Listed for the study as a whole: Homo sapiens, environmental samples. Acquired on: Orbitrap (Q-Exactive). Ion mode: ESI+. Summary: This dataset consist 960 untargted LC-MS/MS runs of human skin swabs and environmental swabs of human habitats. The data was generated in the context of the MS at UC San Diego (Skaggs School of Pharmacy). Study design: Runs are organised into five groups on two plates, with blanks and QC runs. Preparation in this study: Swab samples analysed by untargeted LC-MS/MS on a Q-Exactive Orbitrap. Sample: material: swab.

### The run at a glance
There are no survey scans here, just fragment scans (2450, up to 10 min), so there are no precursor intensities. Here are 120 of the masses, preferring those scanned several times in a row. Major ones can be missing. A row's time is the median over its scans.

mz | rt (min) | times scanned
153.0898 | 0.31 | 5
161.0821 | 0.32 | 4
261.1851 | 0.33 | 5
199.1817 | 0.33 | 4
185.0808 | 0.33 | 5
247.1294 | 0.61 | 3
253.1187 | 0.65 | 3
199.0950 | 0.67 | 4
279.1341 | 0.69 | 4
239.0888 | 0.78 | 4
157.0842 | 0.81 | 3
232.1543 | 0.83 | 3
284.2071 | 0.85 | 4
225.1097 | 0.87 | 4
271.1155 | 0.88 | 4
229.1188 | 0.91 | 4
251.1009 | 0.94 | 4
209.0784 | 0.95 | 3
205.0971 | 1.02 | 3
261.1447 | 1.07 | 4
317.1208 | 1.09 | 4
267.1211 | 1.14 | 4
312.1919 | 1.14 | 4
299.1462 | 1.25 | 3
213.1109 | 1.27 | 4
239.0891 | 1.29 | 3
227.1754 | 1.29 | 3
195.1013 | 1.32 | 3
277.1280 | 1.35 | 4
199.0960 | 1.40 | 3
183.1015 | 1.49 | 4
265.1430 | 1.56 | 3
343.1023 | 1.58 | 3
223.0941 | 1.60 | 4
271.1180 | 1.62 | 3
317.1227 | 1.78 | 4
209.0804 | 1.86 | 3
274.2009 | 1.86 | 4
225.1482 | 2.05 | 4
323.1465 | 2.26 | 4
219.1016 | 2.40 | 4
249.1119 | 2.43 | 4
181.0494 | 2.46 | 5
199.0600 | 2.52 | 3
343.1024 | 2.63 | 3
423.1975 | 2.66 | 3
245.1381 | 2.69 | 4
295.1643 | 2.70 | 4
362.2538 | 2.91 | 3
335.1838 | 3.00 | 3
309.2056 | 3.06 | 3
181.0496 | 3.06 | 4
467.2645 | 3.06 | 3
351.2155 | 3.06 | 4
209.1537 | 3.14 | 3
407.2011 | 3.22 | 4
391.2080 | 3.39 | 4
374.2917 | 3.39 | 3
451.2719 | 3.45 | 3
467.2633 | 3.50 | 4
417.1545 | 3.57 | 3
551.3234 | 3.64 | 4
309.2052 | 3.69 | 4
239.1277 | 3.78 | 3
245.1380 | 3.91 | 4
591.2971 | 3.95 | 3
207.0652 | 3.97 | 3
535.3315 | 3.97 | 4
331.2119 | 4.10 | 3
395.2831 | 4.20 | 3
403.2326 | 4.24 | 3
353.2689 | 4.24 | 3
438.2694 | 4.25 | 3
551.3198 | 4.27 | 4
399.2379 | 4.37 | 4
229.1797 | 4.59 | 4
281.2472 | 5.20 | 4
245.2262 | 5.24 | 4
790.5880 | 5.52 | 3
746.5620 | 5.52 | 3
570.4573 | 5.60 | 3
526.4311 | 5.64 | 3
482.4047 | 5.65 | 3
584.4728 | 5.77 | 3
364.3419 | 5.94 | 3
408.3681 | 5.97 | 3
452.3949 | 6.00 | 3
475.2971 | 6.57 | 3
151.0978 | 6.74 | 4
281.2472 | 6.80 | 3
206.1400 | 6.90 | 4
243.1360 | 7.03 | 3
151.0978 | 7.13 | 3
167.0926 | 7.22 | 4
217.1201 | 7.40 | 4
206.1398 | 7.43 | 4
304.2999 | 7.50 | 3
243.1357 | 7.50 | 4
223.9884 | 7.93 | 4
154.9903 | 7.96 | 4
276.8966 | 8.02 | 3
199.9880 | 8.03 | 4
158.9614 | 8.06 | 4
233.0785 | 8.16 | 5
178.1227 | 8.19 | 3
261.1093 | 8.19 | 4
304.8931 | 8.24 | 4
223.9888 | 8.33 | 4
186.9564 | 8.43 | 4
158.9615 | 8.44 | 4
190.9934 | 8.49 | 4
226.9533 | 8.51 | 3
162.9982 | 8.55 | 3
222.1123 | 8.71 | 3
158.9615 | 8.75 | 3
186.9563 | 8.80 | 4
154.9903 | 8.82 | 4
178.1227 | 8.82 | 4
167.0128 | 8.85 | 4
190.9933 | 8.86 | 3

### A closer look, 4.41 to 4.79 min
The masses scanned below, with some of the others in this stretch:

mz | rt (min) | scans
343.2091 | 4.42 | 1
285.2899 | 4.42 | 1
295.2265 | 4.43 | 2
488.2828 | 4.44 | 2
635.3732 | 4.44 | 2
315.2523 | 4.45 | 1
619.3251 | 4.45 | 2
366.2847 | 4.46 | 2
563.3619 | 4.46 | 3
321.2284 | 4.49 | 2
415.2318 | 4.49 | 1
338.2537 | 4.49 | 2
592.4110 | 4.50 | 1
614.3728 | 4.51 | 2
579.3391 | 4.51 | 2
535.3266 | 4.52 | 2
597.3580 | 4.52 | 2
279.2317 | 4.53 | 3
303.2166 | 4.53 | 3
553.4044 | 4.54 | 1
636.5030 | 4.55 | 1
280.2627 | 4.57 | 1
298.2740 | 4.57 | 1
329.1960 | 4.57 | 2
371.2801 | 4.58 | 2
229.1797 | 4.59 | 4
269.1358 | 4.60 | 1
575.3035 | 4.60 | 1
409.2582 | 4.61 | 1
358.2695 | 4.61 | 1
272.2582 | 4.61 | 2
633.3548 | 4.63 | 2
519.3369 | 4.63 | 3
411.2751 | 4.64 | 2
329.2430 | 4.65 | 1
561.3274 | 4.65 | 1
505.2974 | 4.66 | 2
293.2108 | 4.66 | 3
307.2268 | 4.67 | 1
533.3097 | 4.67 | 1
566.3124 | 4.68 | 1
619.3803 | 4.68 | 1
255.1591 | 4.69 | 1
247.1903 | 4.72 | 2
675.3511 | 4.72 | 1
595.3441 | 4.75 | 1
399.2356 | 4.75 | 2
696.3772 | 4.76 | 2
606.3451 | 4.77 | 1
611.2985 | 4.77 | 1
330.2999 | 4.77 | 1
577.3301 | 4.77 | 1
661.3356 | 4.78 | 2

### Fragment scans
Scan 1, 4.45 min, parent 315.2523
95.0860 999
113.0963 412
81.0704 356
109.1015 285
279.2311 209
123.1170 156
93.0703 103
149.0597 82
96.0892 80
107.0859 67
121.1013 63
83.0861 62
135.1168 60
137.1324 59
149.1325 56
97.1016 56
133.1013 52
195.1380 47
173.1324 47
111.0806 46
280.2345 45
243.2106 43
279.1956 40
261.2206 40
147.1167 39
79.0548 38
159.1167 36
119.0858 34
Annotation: C18H35O4+; most likely C18H34O4 as [M+H]+. No structure assigned. Likely class: Fatty Acyls.
Fragment ions: 81.0704 C6H9+; 83.0861 C6H11+; 93.0703 C7H9+; 95.0860 C7H11+; 97.1016 C7H13+; 107.0859 C8H11+; 109.1015 C8H13+; 111.0806 C7H11O+; 113.0963 C7H13O+; 121.1013 C9H13+; 123.1170 C9H15+; 133.1013 C10H13+; 135.1168 C10H15+; 137.1324 C10H17+; 149.1325 C11H17+; 173.1324 C13H17+; 243.2106 C18H27+; 279.2311 C18H31O2+ loss of 2 H2O

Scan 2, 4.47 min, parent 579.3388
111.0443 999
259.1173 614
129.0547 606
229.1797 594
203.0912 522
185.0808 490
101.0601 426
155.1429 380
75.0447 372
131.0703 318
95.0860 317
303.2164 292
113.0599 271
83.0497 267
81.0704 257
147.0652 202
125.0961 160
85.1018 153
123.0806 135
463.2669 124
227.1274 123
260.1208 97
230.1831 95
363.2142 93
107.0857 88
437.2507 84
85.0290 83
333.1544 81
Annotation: Ion formula probably C28H51O12+. Another ion of the same compound would help confirm this.
Fragment ions: 75.0447 C3H7O2+; 81.0704 C6H9+; 83.0497 C5H7O+; 85.0290 C4H5O2+; 85.1018 C6H13+; 95.0860 C7H11+; 101.0601 C5H9O2+; 107.0857 C8H11+; 111.0443 C6H7O2+; 113.0599 C6H9O2+; 129.0547 C6H9O3+; 131.0703 C6H11O3+; 147.0652 C6H11O4+; 155.1429 C10H19O+; 185.0808 C9H13O4+; 203.0912 C9H15O5+; 227.1274 C12H19O4+; 229.1797 C13H25O3+; 259.1173 C12H19O6+; 303.2164 C16H31O5+; 333.1544 C15H25O8+

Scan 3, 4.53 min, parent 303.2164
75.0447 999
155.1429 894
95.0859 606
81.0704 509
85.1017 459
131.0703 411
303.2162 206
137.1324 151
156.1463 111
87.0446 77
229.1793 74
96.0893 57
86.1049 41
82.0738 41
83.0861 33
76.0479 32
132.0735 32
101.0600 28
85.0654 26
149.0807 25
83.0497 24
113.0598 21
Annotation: Ion formula probably C16H31O5+.
Fragment ions: 75.0447 C3H7O2+; 81.0704 C6H9+; 85.1017 C6H13+; 87.0446 C4H7O2+; 95.0859 C7H11+; 131.0703 C6H11O3+; 137.1324 C10H17+; 155.1429 C10H19O+; 229.1793 C13H25O3+ loss of C3H6O2; 303.2162 precursor

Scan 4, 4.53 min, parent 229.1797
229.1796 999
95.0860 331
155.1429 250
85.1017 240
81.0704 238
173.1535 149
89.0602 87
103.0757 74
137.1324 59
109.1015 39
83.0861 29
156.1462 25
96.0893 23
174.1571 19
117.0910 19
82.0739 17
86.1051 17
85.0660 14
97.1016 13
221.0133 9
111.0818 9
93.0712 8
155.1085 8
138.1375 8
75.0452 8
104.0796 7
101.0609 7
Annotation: Probably MG 10:0, C13H26O4, as [M+H-H2O]+.
Fragment ions: 81.0704 C6H9+; 83.0861 C6H11+; 85.1017 C6H13+; 95.0860 C7H11+; 97.1016 C7H13+; 103.0757 C5H11O2+; 109.1015 C8H13+; 117.0910 C6H13O2+; 137.1324 C10H17+ loss of C3H8O3; 155.1429 C10H19O+ loss of C3H6O2; 173.1535 C10H21O2+ loss of C3H4O; 229.1796 precursor

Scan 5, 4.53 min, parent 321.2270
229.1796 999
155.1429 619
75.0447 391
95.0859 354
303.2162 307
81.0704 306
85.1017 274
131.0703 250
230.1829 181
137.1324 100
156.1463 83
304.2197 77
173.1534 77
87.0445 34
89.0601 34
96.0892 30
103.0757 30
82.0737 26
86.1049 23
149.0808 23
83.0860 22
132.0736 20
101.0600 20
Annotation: Tentatively [3-(2,3-dihydroxypropoxy)-2-hydroxypropyl] decanoate, CCCCCCCCCC(=O)OCC(O)COCC(O)CO (C16H32O6, [M+H]+).
Fragment ions: 75.0447 C3H7O2+; 81.0704 C6H9+; 85.1017 C6H13+; 95.0859 C7H11+; 131.0703 C6H11O3+; 137.1324 C10H17+; 155.1429 C10H19O+; 173.1534 C10H21O2+; 229.1796 C13H25O3+ loss of C3H8O3; 303.2162 C16H31O5+ loss of H2O
Possible structures for C16H32O6 [M+H]+ (probability): [3-(2,3-dihydroxypropoxy)-2-hydroxypropyl] decanoate, CCCCCCCCCC(=O)OCC(O)COCC(O)CO 52%; [2-(2,3-dihydroxypropoxy)-3-hydroxypropyl] decanoate, CCCCCCCCCC(=O)OCC(CO)OCC(O)CO 6%; something else 42%

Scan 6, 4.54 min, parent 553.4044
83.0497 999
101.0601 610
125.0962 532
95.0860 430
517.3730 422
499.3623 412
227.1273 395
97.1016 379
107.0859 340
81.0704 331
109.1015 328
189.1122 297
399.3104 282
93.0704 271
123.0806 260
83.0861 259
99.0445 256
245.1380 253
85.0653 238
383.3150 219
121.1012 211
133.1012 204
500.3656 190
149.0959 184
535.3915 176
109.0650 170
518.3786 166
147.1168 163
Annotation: Fragments with one fitting formula: 147.1168 C11H15+, 133.1012 C10H13+, 121.1012 C9H13+, 109.1015 C8H13+, 109.0650 C7H9O+, 107.0859 C8H11+, 101.0601 C5H9O2+, 99.0445 C5H7O2+, 97.1016 C7H13+, 95.0860 C7H11+, 93.0704 C7H9+, 85.0653 C5H9O+, 83.0861 C6H11+, 83.0497 C5H7O+, 81.0704 C6H9+. Tentative formulas, best first: C30H58NaO7+ 0.17.

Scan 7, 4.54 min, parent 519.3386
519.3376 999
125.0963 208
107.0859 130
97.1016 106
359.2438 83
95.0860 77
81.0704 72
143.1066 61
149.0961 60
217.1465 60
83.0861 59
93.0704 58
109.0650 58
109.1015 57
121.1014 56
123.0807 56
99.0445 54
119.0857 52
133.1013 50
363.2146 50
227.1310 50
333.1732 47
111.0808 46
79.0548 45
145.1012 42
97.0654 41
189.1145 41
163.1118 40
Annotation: Fragments with one fitting formula: 145.1012 C11H13+, 133.1013 C10H13+, 121.1014 C9H13+, 119.0857 C9H11+, 111.0808 C7H11O+, 109.1015 C8H13+, 109.0650 C7H9O+, 107.0859 C8H11+, 99.0445 C5H7O2+, 97.1016 C7H13+, 97.0654 C6H9O+, 95.0860 C7H11+, 93.0704 C7H9+, 83.0861 C6H11+, 81.0704 C6H9+, 79.0548 C6H7+.

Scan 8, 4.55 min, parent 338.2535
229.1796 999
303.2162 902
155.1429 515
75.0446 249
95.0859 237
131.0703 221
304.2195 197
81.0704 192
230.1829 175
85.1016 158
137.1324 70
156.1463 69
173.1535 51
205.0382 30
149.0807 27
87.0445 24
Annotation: Appears at about the same time as scan 5, and together they fit one molecule, C16H32O6, as [M+H]+ there and [M+NH4]+ here. Tentatively [3-(2,3-dihydroxypropoxy)-2-hydroxypropyl] decanoate, CCCCCCCCCC(=O)OCC(O)COCC(O)CO (C16H32O6, [M+NH4]+). Likely class: Glycerolipids.
Fragment ions: 75.0446 C3H7O2+; 81.0704 C6H9+; 85.1016 C6H13+; 95.0859 C7H11+; 131.0703 C6H11O3+; 137.1324 C10H17+; 155.1429 C10H19O+; 173.1535 C10H21O2+; 229.1796 C13H25O3+; 303.2162 C16H31O5+ loss of H2O + NH3
Possible structures for C16H32O6 [M+NH4]+ (probability): [3-(2,3-dihydroxypropoxy)-2-hydroxypropyl] decanoate, CCCCCCCCCC(=O)OCC(O)COCC(O)CO 53%; [2-(2,3-dihydroxypropoxy)-3-hydroxypropyl] decanoate, CCCCCCCCCC(=O)OCC(CO)OCC(O)CO 4%; something else 43%

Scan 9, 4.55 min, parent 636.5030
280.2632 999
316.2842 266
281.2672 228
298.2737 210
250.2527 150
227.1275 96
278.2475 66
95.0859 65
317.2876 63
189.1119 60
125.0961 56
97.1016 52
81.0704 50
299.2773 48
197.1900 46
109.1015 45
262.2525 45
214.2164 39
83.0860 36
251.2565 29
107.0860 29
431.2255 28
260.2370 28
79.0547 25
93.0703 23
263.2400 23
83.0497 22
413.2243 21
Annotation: Tentative formulas, best first: C34H70NO9+ 0.57; C38H70NO4S+ 0.13. Top candidate: [M+NH4]+ of C34H66O9. Under C34H70NO9+: fragment formulas: 316.2842 C18H38NO3+, 298.2737 C18H36NO2+, 280.2632 C18H34NO+, 278.2475 C18H32NO+, 262.2525 C18H32N+, 250.2527 C17H32N+, 227.1275 C12H19O4+, 197.1900 C13H25O+, 189.1119 C9H17O4+, 109.1015 C8H13+, 97.1016 C7H13+, 95.0859 C7H11+, 81.0704 C6H9+.

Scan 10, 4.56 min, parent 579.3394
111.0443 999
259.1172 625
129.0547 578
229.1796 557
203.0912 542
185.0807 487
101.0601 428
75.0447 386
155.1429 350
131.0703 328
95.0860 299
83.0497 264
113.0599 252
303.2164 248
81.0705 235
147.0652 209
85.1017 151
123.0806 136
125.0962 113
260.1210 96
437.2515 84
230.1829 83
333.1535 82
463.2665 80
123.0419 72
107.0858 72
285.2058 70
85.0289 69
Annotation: Ion formula probably C28H51O12+. Another ion of the same compound would help confirm this.
Fragment ions: 75.0447 C3H7O2+; 81.0705 C6H9+; 83.0497 C5H7O+; 85.0289 C4H5O2+; 85.1017 C6H13+; 95.0860 C7H11+; 101.0601 C5H9O2+; 107.0858 C8H11+; 111.0443 C6H7O2+; 113.0599 C6H9O2+; 129.0547 C6H9O3+; 131.0703 C6H11O3+; 147.0652 C6H11O4+; 155.1429 C10H19O+; 185.0807 C9H13O4+; 203.0912 C9H15O5+; 229.1796 C13H25O3+; 259.1172 C12H19O6+; 285.2058 C16H29O4+; 303.2164 C16H31O5+; 333.1535 C15H25O8+

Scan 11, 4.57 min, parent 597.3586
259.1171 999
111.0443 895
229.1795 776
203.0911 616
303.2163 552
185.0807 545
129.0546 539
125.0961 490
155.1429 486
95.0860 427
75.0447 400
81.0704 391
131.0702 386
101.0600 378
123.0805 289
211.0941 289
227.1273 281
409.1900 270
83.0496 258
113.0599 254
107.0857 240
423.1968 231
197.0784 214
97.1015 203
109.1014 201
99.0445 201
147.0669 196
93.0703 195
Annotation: Fragments with one fitting formula: 113.0599 C6H9O2+, 111.0443 C6H7O2+, 109.1014 C8H13+, 107.0857 C8H11+, 101.0600 C5H9O2+, 99.0445 C5H7O2+, 97.1015 C7H13+, 95.0860 C7H11+, 93.0703 C7H9+, 83.0496 C5H7O+, 81.0704 C6H9+, 75.0447 C3H7O2+.

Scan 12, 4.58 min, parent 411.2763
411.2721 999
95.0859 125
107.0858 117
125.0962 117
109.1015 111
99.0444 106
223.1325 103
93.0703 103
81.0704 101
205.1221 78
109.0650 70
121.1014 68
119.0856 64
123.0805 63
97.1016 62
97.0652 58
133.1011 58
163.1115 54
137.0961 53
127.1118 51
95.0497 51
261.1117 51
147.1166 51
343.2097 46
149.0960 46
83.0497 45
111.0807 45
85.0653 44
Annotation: Ion formula probably C23H39O6+. A better scan would help confirm this.
Fragment ions: 81.0704 C6H9+; 83.0497 C5H7O+; 85.0653 C5H9O+; 93.0703 C7H9+; 95.0497 C6H7O+; 95.0859 C7H11+; 97.0652 C6H9O+; 97.1016 C7H13+; 99.0444 C5H7O2+; 107.0858 C8H11+; 109.0650 C7H9O+; 109.1015 C8H13+; 111.0807 C7H11O+; 119.0856 C9H11+; 121.1014 C9H13+; 127.1118 C8H15O+; 133.1011 C10H13+; 137.0961 C9H13O+; 147.1166 C11H15+; 149.0960 C10H13O+; 163.1115 C11H15O+; 205.1221 C13H17O2+; 223.1325 C13H19O3+; 411.2721 precursor

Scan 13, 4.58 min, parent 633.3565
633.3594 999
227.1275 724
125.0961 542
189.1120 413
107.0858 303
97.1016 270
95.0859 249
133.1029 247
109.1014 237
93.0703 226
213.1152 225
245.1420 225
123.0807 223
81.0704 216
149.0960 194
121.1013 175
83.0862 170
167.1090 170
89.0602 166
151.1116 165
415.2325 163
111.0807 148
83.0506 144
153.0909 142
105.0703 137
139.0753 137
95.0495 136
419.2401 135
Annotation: C28H54N2NaO12+; most likely C14H27NO6 as [2M+Na]+. No structure assigned. Another ion of the same compound would help confirm this.
Fragment ions: 81.0704 C6H9+; 83.0862 C6H11+; 89.0602 C4H9O2+; 93.0703 C7H9+; 95.0495 C6H7O+; 95.0859 C7H11+; 97.1016 C7H13+; 105.0703 C8H9+; 107.0858 C8H11+; 109.1014 C8H13+; 111.0807 C7H11O+; 121.1013 C9H13+; 139.0753 C8H11O2+; 149.0960 C10H13O+; 151.1116 C10H15O+; 153.0909 C9H13O2+; 189.1120 C9H17O4+; 213.1152 C14H15NO+•; 227.1275 C12H19O4+; 245.1420 C15H19NO2+•; 419.2401 C19H35N2O8+; 633.3594 precursor

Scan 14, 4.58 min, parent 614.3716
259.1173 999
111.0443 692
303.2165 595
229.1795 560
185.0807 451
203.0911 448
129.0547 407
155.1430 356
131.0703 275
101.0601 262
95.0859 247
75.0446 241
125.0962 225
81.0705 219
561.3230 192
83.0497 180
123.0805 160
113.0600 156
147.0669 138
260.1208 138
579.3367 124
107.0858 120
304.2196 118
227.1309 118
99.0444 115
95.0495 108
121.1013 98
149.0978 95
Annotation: C28H56NO13+; most likely C28H52O13 as [M+NH4]+. No structure assigned.
Fragment ions: 75.0446 C3H7O2+; 81.0705 C6H9+; 83.0497 C5H7O+; 95.0495 C6H7O+; 95.0859 C7H11+; 99.0444 C5H7O2+; 101.0601 C5H9O2+; 107.0858 C8H11+; 111.0443 C6H7O2+; 113.0600 C6H9O2+; 121.1013 C9H13+; 129.0547 C6H9O3+; 131.0703 C6H11O3+; 155.1430 C10H19O+; 185.0807 C9H13O4+; 203.0911 C9H15O5+; 227.1309 C15H17NO+•; 229.1795 C13H25O3+; 259.1173 C12H19O6+; 303.2165 C16H31O5+; 579.3367 C28H51O12+ loss of H2O + NH3

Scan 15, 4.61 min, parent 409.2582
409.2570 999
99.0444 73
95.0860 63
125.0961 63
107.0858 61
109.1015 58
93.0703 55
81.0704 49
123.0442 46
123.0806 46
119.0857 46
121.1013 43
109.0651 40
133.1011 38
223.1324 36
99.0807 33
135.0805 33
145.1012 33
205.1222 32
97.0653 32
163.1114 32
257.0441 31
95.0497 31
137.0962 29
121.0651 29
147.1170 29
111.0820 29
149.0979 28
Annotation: Formula C23H36O6 ([M+H]+), rings plus double bonds: 6. No structure assigned.
Fragment ions: 81.0704 C6H9+; 93.0703 C7H9+; 95.0497 C6H7O+; 95.0860 C7H11+; 97.0653 C6H9O+; 99.0444 C5H7O2+; 99.0807 C6H11O+; 107.0858 C8H11+; 109.0651 C7H9O+; 109.1015 C8H13+; 119.0857 C9H11+; 121.0651 C8H9O+; 121.1013 C9H13+; 123.0442 C7H7O2+; 133.1011 C10H13+; 135.0805 C9H11O+; 137.0962 C9H13O+; 145.1012 C11H13+; 147.1170 C11H15+; 163.1114 C11H15O+; 205.1222 C13H17O2+; 223.1324 C13H19O3+; 409.2570 precursor

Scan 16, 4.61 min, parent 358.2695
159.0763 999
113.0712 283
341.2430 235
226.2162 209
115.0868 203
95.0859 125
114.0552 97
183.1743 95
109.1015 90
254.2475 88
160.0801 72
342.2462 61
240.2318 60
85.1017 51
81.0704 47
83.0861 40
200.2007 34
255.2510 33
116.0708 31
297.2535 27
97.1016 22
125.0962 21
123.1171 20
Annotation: C18H36N3O4+; most likely C18H35N3O4 as [M+H]+. No structure assigned. Likely class: Carboxylic acids and derivatives.
Fragment ions: 81.0704 C6H9+; 83.0861 C6H11+; 85.1017 C6H13+; 95.0859 C7H11+; 109.1015 C8H13+; 113.0712 C5H9N2O+; 114.0552 C5H8NO2+; 115.0868 C5H11N2O+; 159.0763 C6H11N2O3+; 183.1743 C12H23O+; 226.2162 C14H28NO+; 240.2318 C15H30NO+; 254.2475 C16H32NO+; 341.2430 C18H33N2O4+ loss of NH3

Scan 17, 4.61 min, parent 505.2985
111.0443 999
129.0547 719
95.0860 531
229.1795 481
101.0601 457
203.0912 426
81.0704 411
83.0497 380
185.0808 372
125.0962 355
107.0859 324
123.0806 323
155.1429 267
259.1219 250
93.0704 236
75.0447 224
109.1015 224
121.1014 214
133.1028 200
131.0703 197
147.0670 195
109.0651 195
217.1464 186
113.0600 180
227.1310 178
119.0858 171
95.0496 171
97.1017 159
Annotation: Fragments with one fitting formula: 129.0547 C6H9O3+, 121.1014 C9H13+, 119.0858 C9H11+, 113.0600 C6H9O2+, 111.0443 C6H7O2+, 109.1015 C8H13+, 109.0651 C7H9O+, 107.0859 C8H11+, 101.0601 C5H9O2+, 97.1017 C7H13+, 95.0860 C7H11+, 95.0496 C6H7O+, 93.0704 C7H9+, 83.0497 C5H7O+, 81.0704 C6H9+, 75.0447 C3H7O2+. Tentative formulas, best first: C25H45O10+ 0.21.

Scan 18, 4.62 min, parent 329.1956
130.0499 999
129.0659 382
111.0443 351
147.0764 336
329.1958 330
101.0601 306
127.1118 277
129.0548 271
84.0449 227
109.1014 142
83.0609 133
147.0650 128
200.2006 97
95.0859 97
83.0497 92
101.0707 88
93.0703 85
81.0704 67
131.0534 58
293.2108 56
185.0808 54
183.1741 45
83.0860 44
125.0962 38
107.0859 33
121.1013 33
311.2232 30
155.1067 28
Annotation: Ion formula C17H29O6+; adduct and structure open. Another ion of the same compound would help confirm this. Some main peaks are unassigned, so the spectrum may be mixed.

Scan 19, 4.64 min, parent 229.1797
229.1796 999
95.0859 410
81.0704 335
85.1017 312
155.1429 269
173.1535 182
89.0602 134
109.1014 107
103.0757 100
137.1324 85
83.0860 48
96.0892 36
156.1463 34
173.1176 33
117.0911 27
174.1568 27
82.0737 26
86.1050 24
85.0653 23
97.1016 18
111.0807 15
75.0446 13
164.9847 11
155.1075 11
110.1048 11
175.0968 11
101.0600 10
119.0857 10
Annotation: Ion formula C13H25O3+; adduct and structure open.
Fragment ions: 81.0704 C6H9+; 83.0860 C6H11+; 85.0653 C5H9O+; 85.1017 C6H13+; 95.0859 C7H11+; 97.1016 C7H13+; 103.0757 C5H11O2+; 109.1014 C8H13+; 117.0911 C6H13O2+; 137.1324 C10H17+ loss of C3H8O3; 155.1429 C10H19O+ loss of C3H6O2; 173.1176 C9H17O3+ loss of C4H8; 173.1535 C10H21O2+ loss of C3H4O; 229.1796 precursor

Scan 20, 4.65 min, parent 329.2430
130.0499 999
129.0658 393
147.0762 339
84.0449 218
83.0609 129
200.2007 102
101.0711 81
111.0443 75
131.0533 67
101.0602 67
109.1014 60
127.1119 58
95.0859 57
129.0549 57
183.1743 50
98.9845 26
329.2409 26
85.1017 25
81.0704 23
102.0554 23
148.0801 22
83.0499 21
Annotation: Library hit: CCCCCCCCCCCC(=O)NC(CCC(N)=O)C(=O)O; C17H32N2O4; [M+H]+. Chain isomers are possible.
Fragment ions: 81.0704 C6H9+; 83.0609 C4H7N2+; 84.0449 C4H6NO+; 85.1017 C6H13+; 95.0859 C7H11+; 101.0711 C4H9N2O+; 102.0554 C4H8NO2+; 109.1014 C8H13+; 129.0658 C5H9N2O2+; 130.0499 C5H8NO3+; 147.0762 C5H11N2O3+; 183.1743 C12H23O+; 200.2007 C12H26NO+; 329.2409 precursor

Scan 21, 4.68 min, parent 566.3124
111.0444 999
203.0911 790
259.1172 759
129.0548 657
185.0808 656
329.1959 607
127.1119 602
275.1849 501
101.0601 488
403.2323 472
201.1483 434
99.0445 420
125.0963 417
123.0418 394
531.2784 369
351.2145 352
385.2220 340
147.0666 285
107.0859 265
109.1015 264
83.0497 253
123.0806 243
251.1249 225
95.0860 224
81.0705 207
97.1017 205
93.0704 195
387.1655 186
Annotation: Losses from the precursor: H2O + NH3 to 531.2784. Fragments with one fitting formula: 129.0548 C6H9O3+, 127.1119 C8H15O+, 111.0444 C6H7O2+, 109.1015 C8H13+, 107.0859 C8H11+, 101.0601 C5H9O2+, 99.0445 C5H7O2+, 97.1017 C7H13+, 95.0860 C7H11+, 93.0704 C7H9+, 83.0497 C5H7O+, 81.0705 C6H9+. Tentative formulas, best first: C28H49NNaO7S+ 0.09.

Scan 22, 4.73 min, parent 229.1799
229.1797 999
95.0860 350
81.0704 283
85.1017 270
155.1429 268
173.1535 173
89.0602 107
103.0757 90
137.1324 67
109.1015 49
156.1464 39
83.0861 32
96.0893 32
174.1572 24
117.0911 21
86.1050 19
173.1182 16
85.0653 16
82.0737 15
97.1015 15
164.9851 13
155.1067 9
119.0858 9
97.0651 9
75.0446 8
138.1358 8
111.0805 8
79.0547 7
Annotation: Probably MG 10:0, C13H26O4, as [M+H-H2O]+.
Fragment ions: 81.0704 C6H9+; 83.0861 C6H11+; 85.0653 C5H9O+; 85.1017 C6H13+; 95.0860 C7H11+; 97.1015 C7H13+; 103.0757 C5H11O2+; 109.1015 C8H13+; 117.0911 C6H13O2+; 137.1324 C10H17+ loss of C3H8O3; 155.1429 C10H19O+ loss of C3H6O2; 173.1182 C9H17O3+ loss of C4H8; 173.1535 C10H21O2+ loss of C3H4O; 229.1797 precursor

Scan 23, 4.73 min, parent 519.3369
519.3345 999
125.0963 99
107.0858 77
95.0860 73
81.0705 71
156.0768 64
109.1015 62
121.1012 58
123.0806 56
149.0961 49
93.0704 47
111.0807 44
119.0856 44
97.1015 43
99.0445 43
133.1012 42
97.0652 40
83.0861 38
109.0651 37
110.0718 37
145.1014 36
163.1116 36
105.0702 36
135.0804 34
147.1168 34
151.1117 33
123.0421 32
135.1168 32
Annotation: Fragments with one fitting formula: 156.0768 C6H10N3O2+, 147.1168 C11H15+, 145.1014 C11H13+, 135.1168 C10H15+, 133.1012 C10H13+, 121.1012 C9H13+, 119.0856 C9H11+, 111.0807 C7H11O+, 109.1015 C8H13+, 109.0651 C7H9O+, 107.0858 C8H11+, 105.0702 C8H9+, 99.0445 C5H7O2+, 97.1015 C7H13+, 97.0652 C6H9O+, 95.0860 C7H11+, 93.0704 C7H9+, 83.0861 C6H11+, 81.0705 C6H9+.

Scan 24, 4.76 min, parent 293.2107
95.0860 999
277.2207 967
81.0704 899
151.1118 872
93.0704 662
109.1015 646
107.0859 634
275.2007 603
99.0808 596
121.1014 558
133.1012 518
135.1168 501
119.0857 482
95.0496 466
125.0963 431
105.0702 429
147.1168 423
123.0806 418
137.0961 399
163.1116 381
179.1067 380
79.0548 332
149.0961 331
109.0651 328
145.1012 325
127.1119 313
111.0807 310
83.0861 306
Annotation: Losses from the precursor: H2O to 275.2007. Fragments with one fitting formula: 147.1168 C11H15+, 145.1012 C11H13+, 135.1168 C10H15+, 133.1012 C10H13+, 127.1119 C8H15O+, 121.1014 C9H13+, 119.0857 C9H11+, 111.0807 C7H11O+, 109.1015 C8H13+, 109.0651 C7H9O+, 107.0859 C8H11+, 105.0702 C8H9+, 99.0808 C6H11O+, 95.0860 C7H11+, 95.0496 C6H7O+, 93.0704 C7H9+, 83.0861 C6H11+, 81.0704 C6H9+, 79.0548 C6H7+.

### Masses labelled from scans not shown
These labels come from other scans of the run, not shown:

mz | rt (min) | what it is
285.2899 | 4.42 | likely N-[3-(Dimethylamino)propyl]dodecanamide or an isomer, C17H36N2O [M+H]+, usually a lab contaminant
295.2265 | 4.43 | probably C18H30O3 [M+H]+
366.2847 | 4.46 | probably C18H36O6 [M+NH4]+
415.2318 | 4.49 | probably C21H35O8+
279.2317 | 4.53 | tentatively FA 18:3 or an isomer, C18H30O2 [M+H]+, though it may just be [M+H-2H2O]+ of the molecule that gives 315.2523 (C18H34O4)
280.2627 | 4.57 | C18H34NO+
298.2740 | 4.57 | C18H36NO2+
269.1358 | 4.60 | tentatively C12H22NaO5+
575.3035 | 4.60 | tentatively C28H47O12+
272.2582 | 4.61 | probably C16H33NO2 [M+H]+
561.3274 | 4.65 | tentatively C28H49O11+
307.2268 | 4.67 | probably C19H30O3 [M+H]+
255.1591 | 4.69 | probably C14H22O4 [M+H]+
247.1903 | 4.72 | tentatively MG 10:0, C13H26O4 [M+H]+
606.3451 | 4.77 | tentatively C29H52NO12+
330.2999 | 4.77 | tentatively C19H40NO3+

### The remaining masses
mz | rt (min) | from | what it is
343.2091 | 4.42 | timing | probably [M+Na]+ of the molecule that gives 321.2284 (C16H32O6)
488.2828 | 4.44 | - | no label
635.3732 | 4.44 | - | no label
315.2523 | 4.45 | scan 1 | probably C18H34O4 [M+H]+
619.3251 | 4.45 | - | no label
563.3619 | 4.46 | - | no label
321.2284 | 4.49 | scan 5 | tentatively [3-(2,3-dihydroxypropoxy)-2-hydroxypropyl] decanoate, C16H32O6 [M+H]+
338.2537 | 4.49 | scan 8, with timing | probably [M+NH4]+ of the molecule that gives 321.2284 (C16H32O6)
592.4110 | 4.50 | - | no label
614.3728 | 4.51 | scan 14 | probably C28H52O13 [M+NH4]+
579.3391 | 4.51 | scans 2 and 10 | tentatively C28H51O12+
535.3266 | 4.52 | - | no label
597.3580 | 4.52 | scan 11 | no label
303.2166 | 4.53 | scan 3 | tentatively C16H31O5+
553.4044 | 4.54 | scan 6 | no label
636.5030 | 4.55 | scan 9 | no label
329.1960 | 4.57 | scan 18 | probably C17H29O6+ (the spectrum may be mixed)
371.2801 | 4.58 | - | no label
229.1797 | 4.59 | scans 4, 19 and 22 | likely MG 10:0, C13H26O4 [M+H-H2O]+
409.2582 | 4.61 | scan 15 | probably C23H36O6 [M+H]+
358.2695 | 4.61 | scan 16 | probably C18H35N3O4 [M+H]+
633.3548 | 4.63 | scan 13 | probably C14H27NO6 [2M+Na]+
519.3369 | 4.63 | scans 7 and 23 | no label
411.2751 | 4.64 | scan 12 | tentatively C23H39O6+
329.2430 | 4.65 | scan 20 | putatively CCCCCCCCCCCC(=O)NC(CCC(N)=O)C(=O)O or an isomer, C17H32N2O4 [M+H]+
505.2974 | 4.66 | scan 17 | no label
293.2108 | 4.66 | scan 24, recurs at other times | no label (perhaps background, or a peak's tail)
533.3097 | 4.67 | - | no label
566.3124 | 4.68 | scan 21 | no label
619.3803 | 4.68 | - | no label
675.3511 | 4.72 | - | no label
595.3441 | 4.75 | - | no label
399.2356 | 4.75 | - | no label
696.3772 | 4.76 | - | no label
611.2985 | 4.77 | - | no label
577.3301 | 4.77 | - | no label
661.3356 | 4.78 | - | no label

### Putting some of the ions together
- At 4.49 min, 3 masses probably come from one molecule, tentatively [3-(2,3-dihydroxypropoxy)-2-hydroxypropyl] decanoate (C16H32O6): 321.2284 [M+H]+, 343.2091 [M+Na]+ and 338.2537 [M+NH4]+.